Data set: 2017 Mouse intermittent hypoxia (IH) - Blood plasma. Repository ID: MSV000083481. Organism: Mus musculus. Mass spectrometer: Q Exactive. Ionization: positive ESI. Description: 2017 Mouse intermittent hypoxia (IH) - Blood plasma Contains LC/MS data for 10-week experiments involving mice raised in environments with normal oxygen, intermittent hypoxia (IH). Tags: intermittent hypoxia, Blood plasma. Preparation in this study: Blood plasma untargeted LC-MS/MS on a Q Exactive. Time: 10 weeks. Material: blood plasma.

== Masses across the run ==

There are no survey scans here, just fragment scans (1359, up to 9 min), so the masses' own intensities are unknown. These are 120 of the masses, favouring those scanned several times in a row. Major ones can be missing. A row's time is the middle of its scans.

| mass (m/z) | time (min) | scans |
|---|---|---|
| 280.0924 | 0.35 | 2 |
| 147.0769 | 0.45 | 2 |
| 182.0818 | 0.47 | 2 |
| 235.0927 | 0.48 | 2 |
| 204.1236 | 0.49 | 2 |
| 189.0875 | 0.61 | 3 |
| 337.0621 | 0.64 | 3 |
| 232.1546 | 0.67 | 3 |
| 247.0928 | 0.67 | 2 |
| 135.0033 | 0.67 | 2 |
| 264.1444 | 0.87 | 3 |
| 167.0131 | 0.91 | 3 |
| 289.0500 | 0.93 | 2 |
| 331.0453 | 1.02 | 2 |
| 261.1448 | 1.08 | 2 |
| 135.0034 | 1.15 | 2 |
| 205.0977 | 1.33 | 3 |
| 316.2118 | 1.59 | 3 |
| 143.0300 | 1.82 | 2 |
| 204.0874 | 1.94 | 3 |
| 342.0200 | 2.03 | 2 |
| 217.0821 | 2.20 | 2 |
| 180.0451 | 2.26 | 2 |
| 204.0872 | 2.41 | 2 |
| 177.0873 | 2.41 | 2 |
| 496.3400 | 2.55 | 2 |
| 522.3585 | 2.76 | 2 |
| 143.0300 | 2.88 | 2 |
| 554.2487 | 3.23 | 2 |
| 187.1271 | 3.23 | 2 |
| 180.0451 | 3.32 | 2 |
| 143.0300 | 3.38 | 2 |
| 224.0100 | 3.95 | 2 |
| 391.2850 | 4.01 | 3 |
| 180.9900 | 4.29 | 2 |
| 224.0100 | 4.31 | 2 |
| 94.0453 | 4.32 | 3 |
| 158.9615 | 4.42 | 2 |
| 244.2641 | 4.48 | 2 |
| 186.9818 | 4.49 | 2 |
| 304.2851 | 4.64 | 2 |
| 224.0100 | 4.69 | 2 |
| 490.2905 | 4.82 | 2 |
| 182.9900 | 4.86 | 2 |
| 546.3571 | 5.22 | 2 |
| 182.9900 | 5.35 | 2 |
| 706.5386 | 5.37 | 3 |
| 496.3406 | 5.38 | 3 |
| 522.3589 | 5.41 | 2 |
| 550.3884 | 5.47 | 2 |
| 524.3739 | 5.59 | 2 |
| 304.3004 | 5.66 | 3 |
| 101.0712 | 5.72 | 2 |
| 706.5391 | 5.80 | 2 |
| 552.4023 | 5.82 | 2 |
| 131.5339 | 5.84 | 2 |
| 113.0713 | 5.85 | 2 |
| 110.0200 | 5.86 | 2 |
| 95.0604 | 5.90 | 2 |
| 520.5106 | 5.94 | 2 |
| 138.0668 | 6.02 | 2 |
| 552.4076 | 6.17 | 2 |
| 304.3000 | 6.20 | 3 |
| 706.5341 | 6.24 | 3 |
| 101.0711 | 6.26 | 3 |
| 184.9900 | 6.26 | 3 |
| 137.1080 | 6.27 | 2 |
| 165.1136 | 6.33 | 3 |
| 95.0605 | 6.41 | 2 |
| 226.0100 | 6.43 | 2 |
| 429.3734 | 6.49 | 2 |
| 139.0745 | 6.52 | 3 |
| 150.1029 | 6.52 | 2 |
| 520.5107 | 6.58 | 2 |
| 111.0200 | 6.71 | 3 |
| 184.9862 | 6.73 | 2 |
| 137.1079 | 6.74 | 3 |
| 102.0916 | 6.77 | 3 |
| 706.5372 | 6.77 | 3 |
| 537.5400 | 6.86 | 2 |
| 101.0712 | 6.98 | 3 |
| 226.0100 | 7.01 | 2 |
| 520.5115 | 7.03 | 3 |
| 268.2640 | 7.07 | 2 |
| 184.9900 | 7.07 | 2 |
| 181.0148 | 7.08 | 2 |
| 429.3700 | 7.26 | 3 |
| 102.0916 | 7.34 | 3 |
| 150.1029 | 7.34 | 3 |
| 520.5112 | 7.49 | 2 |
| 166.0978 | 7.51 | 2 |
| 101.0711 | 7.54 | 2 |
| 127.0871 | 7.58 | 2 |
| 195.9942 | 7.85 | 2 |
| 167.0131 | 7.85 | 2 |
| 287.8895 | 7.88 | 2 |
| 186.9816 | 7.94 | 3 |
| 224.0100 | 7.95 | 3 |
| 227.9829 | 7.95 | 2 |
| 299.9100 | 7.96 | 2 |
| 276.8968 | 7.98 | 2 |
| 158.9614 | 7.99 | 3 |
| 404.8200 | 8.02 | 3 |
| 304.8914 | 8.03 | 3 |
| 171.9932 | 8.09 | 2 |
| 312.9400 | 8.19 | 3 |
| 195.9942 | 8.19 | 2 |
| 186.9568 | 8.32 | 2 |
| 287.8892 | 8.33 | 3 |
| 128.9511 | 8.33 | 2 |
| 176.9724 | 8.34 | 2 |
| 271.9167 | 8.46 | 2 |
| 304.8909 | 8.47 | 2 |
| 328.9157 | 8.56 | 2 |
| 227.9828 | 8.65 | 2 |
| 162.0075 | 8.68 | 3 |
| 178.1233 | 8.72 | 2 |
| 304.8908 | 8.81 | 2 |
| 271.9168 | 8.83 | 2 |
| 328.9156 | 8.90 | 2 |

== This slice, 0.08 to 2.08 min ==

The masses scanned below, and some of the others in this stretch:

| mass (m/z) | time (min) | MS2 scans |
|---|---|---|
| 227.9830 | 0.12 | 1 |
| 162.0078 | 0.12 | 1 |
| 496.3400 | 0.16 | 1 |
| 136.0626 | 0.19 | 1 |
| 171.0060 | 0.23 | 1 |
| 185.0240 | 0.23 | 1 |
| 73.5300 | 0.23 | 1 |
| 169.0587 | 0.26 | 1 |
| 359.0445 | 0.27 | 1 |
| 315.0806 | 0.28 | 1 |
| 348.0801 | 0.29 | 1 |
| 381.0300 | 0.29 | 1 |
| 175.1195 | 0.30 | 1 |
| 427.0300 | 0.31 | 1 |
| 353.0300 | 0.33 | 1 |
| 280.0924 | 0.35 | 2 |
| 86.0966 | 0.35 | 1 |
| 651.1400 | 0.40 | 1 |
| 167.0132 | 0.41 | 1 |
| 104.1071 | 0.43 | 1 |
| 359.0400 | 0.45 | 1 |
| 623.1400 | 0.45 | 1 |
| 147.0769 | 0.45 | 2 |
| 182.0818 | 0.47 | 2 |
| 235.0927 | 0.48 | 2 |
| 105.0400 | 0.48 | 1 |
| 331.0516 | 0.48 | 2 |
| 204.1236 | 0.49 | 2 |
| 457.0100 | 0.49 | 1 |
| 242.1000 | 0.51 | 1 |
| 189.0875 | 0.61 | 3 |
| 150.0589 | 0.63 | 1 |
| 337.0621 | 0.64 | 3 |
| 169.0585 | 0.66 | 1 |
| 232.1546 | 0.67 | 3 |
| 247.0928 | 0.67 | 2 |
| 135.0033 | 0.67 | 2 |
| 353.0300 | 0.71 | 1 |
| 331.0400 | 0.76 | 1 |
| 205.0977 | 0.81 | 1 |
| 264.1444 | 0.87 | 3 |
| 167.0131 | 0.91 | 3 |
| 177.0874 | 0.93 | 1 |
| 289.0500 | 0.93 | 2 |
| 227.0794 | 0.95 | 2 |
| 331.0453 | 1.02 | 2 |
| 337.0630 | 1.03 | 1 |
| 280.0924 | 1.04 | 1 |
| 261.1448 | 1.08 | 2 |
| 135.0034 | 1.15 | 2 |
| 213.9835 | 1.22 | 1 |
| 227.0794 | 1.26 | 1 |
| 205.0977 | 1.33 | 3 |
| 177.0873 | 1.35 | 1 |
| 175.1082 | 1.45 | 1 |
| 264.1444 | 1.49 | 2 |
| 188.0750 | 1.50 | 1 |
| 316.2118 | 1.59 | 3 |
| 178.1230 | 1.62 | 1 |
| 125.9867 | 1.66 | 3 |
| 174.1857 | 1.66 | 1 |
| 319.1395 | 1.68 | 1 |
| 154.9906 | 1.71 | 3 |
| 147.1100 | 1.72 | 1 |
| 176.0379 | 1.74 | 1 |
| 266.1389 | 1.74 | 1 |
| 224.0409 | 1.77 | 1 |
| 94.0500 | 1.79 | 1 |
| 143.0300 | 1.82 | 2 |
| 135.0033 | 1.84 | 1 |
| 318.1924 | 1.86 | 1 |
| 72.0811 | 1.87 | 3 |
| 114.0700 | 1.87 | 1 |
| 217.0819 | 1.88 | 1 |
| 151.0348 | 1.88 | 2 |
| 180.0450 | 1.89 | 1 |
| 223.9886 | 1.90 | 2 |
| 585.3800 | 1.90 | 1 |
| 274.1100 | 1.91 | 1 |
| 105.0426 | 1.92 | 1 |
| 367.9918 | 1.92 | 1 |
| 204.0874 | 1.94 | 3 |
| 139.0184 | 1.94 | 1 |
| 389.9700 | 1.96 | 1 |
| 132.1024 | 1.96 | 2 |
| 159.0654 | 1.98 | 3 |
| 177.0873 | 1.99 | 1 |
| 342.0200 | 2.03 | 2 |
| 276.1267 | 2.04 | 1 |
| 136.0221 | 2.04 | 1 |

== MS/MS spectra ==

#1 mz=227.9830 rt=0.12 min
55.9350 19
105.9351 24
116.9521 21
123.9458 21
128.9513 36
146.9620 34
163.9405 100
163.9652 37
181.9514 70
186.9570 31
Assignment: Likely inorganic or metal-containing ion. Confidence 0.80.

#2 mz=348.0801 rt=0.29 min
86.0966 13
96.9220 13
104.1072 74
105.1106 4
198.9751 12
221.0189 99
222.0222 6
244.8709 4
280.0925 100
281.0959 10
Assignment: Ion C16H15FN3O3S+; neutral C16H14FN3O3S, RDBE 11; structure open.
Peak assignments: 221.0189: C10H6FN2OS+

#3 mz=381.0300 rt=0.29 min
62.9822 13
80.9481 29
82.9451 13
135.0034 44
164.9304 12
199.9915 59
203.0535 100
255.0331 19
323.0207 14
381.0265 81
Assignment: Formula candidates: C11H8F3N4O8+, score 0.15.

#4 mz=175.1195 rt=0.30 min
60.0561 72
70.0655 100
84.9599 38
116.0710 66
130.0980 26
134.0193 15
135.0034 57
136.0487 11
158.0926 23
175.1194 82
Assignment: [M+H]+ of C6H14N4O2. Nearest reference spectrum Arginine, O=C(O)C(N)CCCNC(=N)N; the fit is partial, so an isomer is as likely. (Organic acids and derivatives > Carboxylic acids and derivatives).
Peak assignments: 70.0655: C4H8N+; 116.0710: C5H10NO2+; 130.0980: C5H12N3O+; 158.0926: C6H12N3O2+; 175.1194: C6H15N4O2+ (precursor)

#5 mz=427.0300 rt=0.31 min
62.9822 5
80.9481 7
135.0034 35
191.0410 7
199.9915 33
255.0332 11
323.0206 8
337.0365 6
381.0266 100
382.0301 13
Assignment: Mass differences fit CH2O2 to 381.0266. Formula candidates: C12H15N2O13S+, score 0.27.

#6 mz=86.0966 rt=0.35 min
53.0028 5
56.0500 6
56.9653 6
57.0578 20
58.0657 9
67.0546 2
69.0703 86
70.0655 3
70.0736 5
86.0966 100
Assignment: The ion is C5H12N+. Confidence 1.00.
Peak assignments: 56.0500: C3H6N+; 58.0657: C3H8N+; 69.0703: C5H9+; 86.0966: C5H12N+ (precursor)

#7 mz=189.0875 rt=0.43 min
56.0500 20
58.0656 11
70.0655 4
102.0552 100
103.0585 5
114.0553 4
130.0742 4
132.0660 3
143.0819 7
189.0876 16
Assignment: The ion is C7H13N2O4+. Confidence 1.00. Class: Carboxylic acids and derivatives. May be an in-source fragment.
Peak assignments: 56.0500: C3H6N+; 58.0656: C3H8N+; 70.0655: C4H8N+; 102.0552: C4H8NO2+; 143.0819: C6H11N2O2+; 189.0876: C7H13N2O4+ (precursor)

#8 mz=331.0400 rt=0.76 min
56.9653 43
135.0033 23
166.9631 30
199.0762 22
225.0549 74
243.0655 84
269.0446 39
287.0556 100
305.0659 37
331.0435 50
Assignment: Likely calcium adduct ion: CaC11H17NO6S+. Confidence 0.60.

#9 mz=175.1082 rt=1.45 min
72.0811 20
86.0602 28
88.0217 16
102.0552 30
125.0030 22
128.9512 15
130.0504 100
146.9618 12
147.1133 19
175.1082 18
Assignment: C7H15N2O3+; most likely C7H14N2O3 as [M+H]+. No structure assigned. A better scan would help confirm this. Confidence 0.83.
Peak assignments: 72.0811: C4H10N+; 86.0602: C4H8NO+; 102.0552: C4H8NO2+; 130.0504: C5H8NO3+; 147.1133: C6H15N2O2+; 175.1082: C7H15N2O3+ (precursor)

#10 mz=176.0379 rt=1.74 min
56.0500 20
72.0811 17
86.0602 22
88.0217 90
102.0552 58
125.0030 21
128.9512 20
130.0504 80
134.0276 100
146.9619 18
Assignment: Ion formula probably C6H10NO3S+. Confidence 0.74. Class: Carboxylic acids and derivatives.
Peak assignments: 56.0500: C3H6N+; 72.0811: C4H10N+; 86.0602: C4H8NO+; 88.0217: C3H6NS+; 102.0552: C4H8NO2+; 130.0504: C5H8NO3+; 134.0276: C4H8NO2S+

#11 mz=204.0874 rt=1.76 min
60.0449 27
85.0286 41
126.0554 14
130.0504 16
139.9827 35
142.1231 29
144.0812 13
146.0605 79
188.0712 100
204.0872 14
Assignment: Ion formula probably C8H14NO5+. This spectrum alone may not be enough to confirm it. Much of the strong signal is not assigned to this ion.

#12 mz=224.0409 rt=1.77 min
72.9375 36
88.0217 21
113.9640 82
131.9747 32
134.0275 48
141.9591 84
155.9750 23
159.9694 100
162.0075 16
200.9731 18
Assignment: C7H14NO3S2+; most likely C7H13NO3S2 as [M+H]+. No structure assigned. Much of the strong signal is not assigned to this ion.

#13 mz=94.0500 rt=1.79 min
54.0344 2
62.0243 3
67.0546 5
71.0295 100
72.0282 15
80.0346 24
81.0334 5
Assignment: Ion formula probably C2H8NO3+. Another ion of the same compound would help confirm this. Much of the strong signal is not assigned to this ion.

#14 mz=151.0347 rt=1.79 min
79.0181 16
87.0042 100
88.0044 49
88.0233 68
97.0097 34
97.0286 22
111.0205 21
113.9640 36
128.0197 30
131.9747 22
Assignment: Unknown.

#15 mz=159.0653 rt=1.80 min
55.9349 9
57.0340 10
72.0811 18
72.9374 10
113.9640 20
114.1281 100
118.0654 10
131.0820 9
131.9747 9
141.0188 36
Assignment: The ion is C7H11O4+. May be an in-source fragment. Much of the strong signal is not assigned to this ion.

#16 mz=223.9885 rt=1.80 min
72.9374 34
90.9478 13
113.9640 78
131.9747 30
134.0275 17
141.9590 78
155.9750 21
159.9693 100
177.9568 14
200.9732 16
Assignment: Likely inorganic or metal-containing ion. Confidence 0.80.

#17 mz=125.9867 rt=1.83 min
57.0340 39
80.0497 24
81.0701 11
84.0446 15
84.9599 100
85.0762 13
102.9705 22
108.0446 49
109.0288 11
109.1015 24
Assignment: Unassigned.

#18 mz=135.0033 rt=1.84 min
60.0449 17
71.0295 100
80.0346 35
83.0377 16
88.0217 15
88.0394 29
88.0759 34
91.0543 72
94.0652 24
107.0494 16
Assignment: Not annotated.

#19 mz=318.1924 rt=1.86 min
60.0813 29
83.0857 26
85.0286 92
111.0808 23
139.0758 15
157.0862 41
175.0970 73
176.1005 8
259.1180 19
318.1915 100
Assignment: A weak lead: CAR 8:1;O2, C15H27NO6, [M+H]+. Confidence 0.67.
Peak assignments: 60.0813: C3H10N+; 83.0857: C6H11+; 85.0286: C4H5O2+; 111.0808: C7H11O+; 139.0758: C8H11O2+; 157.0862: C8H13O3+; 175.0970: C8H15O4+; 259.1180: C12H19O6+; 318.1915: C15H28NO6+ (precursor)

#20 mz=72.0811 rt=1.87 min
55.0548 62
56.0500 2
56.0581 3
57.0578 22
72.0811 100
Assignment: The ion is C4H10N+. May be an in-source fragment. Confidence 1.00.
Peak assignments: 55.0548: C4H7+; 72.0811: C4H10N+ (precursor)

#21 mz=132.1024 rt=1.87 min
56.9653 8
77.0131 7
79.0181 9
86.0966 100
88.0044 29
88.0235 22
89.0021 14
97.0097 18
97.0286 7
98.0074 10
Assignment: Tentatively Leucine, CC(C)CC(N)C(=O)O or a related isomer (C6H13NO2, [M+H]+). Confidence 0.65. Class: Carboxylic acids and derivatives.
Peak assignments: 86.0966: C5H12N+

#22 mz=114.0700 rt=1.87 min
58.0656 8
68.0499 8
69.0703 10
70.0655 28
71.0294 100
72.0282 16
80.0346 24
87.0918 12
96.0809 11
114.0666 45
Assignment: Not annotated.

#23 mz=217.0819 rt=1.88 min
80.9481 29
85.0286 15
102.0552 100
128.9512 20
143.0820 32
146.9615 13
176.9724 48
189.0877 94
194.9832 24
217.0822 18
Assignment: C8H13N2O5+; most likely C8H12N2O5 as [M+H]+. No structure assigned. Confidence 0.82. Class: Carboxylic acids and derivatives.
Structure candidates, most likely first: 2-[4-(carboxymethyl)-3-oxopiperazin-1-yl]acetic acid, O=C(O)CN1CCN(CC(=O)O)C(=O)C1 as [M+H]+: 0.19; Ethylenediaminetriacetic acid, O=C(O)CNCCN(CC(=O)O)CC(=O)O as [M+H-H2O]+: 0.07; something else: 0.74
Peak assignments: 85.0286: C4H5O2+; 102.0552: C4H8NO2+; 143.0820: C6H11N2O2+; 189.0877: C7H13N2O4+; 217.0822: C8H13N2O5+ (precursor)

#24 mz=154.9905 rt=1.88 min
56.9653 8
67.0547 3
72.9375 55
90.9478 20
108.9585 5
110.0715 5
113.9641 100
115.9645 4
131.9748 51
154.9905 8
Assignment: Likely inorganic or metal-containing ion. Confidence 0.80.

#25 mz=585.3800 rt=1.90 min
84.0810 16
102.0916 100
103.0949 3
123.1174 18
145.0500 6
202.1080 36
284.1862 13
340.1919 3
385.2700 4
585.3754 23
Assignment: Ion formula probably C30H53N2O9+. Confidence 0.69.
Structure candidates for C30H52N2O9 [M+H]+, most likely first: CC1(C)CC(OC(=O)CCC(=O)OC2CC(C)(C)N(CCOC(=O)CCC(=O)O)C(C)(C)C2)CC(C)(C)N1CCO (in silico): 0.10; something else: 0.90
Peak assignments: 84.0810: C5H10N+; 102.0916: C5H12NO+; 123.1174: C9H15+; 145.0500: C6H9O4+; 202.1080: C9H16NO4+; 284.1862: C15H26NO4+; 585.3754: C30H53N2O9+ (precursor)

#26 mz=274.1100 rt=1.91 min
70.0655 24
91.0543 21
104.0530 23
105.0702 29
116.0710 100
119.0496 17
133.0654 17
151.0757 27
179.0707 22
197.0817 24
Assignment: Ion formula probably C12H20NO4S+. Confidence 0.73.
Peak assignments: 70.0655: C4H8N+; 91.0543: C7H7+; 104.0530: C4H10NS+; 105.0702: C8H9+; 116.0710: C5H10NO2+; 119.0496: C8H7O+; 133.0654: C9H9O+; 151.0757: C9H11O2+; 179.0707: C10H11O3+; 197.0817: C10H13O4+

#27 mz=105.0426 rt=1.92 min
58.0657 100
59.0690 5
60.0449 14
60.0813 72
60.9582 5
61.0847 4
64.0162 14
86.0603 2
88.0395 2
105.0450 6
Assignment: The ion is C4H6N2Na+. Another ion of the same compound would help confirm this.

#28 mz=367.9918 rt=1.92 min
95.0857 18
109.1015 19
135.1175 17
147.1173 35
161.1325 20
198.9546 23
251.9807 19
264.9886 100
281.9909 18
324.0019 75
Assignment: Likely metal adduct ion. A better scan would help confirm this. Confidence 0.73.

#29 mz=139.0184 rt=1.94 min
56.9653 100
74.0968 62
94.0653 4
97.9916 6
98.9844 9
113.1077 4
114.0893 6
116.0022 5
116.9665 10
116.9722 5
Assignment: Likely inorganic or metal-containing ion. A better scan would help confirm this. Confidence 0.78.

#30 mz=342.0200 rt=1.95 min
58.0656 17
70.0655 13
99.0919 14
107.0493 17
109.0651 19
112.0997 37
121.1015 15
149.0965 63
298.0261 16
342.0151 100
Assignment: Fragments with one fitting formula: 121.1015 C9H13+, 99.0919 C5H11N2+, 70.0655 C4H8N+, 58.0656 C3H8N+. Possible markers: 70.0655 (proline immonium).

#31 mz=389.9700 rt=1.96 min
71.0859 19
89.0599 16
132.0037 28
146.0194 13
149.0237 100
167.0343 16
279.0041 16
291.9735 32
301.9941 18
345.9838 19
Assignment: Fragments with one fitting formula: 89.0599 C4H9O2+, 71.0859 C5H11+. Possible markers: 89.0599 (polyethylene glycol unit).

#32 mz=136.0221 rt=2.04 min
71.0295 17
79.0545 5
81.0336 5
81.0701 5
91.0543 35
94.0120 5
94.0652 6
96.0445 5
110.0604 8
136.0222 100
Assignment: Ion formula probably C7H6NS+. This spectrum alone may not be enough to confirm it.

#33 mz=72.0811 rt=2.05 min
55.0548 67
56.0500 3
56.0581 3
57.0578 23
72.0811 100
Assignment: C4H10N+; most likely C4H9N as [M+H]+. No structure assigned. Confidence 0.87.
Peak assignments: 55.0548: C4H7+; 56.0500: C3H6N+; 72.0811: C4H10N+ (precursor)

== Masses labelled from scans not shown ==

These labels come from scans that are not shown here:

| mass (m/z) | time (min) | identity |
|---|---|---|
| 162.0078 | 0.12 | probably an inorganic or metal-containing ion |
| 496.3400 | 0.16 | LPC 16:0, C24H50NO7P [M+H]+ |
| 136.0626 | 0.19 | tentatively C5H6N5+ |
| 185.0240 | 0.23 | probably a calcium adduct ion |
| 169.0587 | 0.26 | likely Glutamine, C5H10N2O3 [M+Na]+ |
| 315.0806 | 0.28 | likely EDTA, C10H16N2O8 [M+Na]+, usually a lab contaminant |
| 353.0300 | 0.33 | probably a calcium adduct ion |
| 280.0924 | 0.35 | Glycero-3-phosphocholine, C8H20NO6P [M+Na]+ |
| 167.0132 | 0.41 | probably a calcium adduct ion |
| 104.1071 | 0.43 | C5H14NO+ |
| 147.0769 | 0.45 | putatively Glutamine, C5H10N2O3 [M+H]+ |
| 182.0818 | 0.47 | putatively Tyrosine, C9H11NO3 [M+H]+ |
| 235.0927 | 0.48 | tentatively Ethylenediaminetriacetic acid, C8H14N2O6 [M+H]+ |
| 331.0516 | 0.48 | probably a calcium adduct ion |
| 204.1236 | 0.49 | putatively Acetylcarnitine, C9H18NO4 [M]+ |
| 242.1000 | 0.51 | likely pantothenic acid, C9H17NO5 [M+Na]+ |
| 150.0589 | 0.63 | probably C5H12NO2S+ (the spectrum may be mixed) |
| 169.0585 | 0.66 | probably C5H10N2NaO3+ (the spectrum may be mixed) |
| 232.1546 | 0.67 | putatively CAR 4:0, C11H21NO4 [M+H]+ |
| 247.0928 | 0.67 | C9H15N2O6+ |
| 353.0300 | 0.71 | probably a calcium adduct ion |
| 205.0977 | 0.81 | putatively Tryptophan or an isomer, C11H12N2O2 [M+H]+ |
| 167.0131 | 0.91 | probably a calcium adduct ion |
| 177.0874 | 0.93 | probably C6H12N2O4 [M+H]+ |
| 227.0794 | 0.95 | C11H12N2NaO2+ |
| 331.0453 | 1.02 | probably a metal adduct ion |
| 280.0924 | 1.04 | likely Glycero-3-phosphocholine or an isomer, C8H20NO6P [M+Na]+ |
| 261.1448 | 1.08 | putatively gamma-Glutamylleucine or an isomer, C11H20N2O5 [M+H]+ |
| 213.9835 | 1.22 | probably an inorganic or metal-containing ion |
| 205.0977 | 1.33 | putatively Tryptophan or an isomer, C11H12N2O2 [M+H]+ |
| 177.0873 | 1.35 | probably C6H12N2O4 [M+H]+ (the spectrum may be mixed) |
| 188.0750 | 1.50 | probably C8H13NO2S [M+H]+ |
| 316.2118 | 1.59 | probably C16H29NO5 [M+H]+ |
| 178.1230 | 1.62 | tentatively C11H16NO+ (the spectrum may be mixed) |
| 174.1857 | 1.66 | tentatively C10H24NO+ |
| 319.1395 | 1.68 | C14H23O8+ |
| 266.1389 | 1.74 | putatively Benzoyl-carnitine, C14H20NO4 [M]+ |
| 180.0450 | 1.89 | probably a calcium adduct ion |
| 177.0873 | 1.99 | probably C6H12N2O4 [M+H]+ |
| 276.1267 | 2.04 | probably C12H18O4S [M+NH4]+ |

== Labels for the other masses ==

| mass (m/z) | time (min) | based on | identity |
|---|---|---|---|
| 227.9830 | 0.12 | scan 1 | probably an inorganic or metal-containing ion |
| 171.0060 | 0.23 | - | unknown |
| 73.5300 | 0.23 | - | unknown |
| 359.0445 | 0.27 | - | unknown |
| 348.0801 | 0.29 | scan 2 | C16H15FN3O3S+ |
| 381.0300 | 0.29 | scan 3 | unknown |
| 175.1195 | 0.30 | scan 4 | tentatively Arginine or an isomer, C6H14N4O2 [M+H]+ |
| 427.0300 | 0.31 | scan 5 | unknown |
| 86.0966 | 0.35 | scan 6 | C5H12N+ |
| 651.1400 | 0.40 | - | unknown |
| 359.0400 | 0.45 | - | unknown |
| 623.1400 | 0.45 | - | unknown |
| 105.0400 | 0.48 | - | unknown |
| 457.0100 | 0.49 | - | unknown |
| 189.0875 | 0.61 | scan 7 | C7H13N2O4+ |
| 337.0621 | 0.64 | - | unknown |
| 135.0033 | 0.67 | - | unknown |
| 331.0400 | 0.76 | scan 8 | probably a calcium adduct ion |
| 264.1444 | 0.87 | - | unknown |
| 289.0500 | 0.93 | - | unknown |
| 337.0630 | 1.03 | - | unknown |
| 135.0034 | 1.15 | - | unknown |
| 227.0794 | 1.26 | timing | probably [M+Na]+ of the molecule that gives 205.0977 (putatively Tryptophan or an isomer) |
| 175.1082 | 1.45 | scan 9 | probably C7H14N2O3 [M+H]+ |
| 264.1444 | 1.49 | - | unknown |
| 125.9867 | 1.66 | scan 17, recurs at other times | unknown (perhaps background, or a peak's tail) |
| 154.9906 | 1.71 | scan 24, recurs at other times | probably an inorganic or metal-containing ion (perhaps background, or a peak's tail) |
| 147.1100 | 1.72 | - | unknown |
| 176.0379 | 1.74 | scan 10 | tentatively C6H10NO3S+ |
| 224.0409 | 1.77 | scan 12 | probably C7H13NO3S2 [M+H]+ (the spectrum may be mixed) |
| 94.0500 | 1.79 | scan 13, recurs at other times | tentatively C2H8NO3+ (the spectrum may be mixed) (perhaps background, or a peak's tail) |
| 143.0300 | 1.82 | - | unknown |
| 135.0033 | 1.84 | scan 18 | unknown |
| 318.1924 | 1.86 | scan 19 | tentatively CAR 8:1;O2, C15H27NO6 [M+H]+ |
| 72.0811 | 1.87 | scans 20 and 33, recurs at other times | probably C4H9N [M+H]+ (perhaps background, or a peak's tail) |
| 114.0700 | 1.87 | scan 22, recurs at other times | unknown (perhaps background, or a peak's tail) |
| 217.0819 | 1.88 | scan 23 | probably C8H12N2O5 [M+H]+ |
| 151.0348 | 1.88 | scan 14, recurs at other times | unknown (perhaps background, or a peak's tail) |
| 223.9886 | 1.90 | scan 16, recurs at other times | probably an inorganic or metal-containing ion (perhaps background, or a peak's tail) |
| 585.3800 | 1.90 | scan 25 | tentatively C30H53N2O9+ |
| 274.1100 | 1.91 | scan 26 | tentatively C12H20NO4S+ |
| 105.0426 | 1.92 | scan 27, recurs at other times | probably C4H6N2Na+ (perhaps background, or a peak's tail) |
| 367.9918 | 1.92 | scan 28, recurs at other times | probably a metal adduct ion (perhaps background, or a peak's tail) |
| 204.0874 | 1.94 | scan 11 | tentatively C8H14NO5+ (the spectrum may be mixed) |
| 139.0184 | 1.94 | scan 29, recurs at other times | probably an inorganic or metal-containing ion (perhaps background, or a peak's tail) |
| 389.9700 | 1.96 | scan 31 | unknown |
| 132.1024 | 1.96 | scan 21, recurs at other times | tentatively Leucine or an isomer, C6H13NO2 [M+H]+ (perhaps background, or a peak's tail) |
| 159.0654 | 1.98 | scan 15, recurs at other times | probably C7H11O4+ (the spectrum may be mixed) (perhaps background, or a peak's tail) |
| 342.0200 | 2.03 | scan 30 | unknown |
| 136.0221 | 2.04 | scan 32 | tentatively C7H6NS+ |

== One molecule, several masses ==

- At 1.33 min, 2 masses probably come from one molecule, putatively Tryptophan or an isomer (C11H12N2O2): 205.0977 [M+H]+ and 227.0794 [M+Na]+.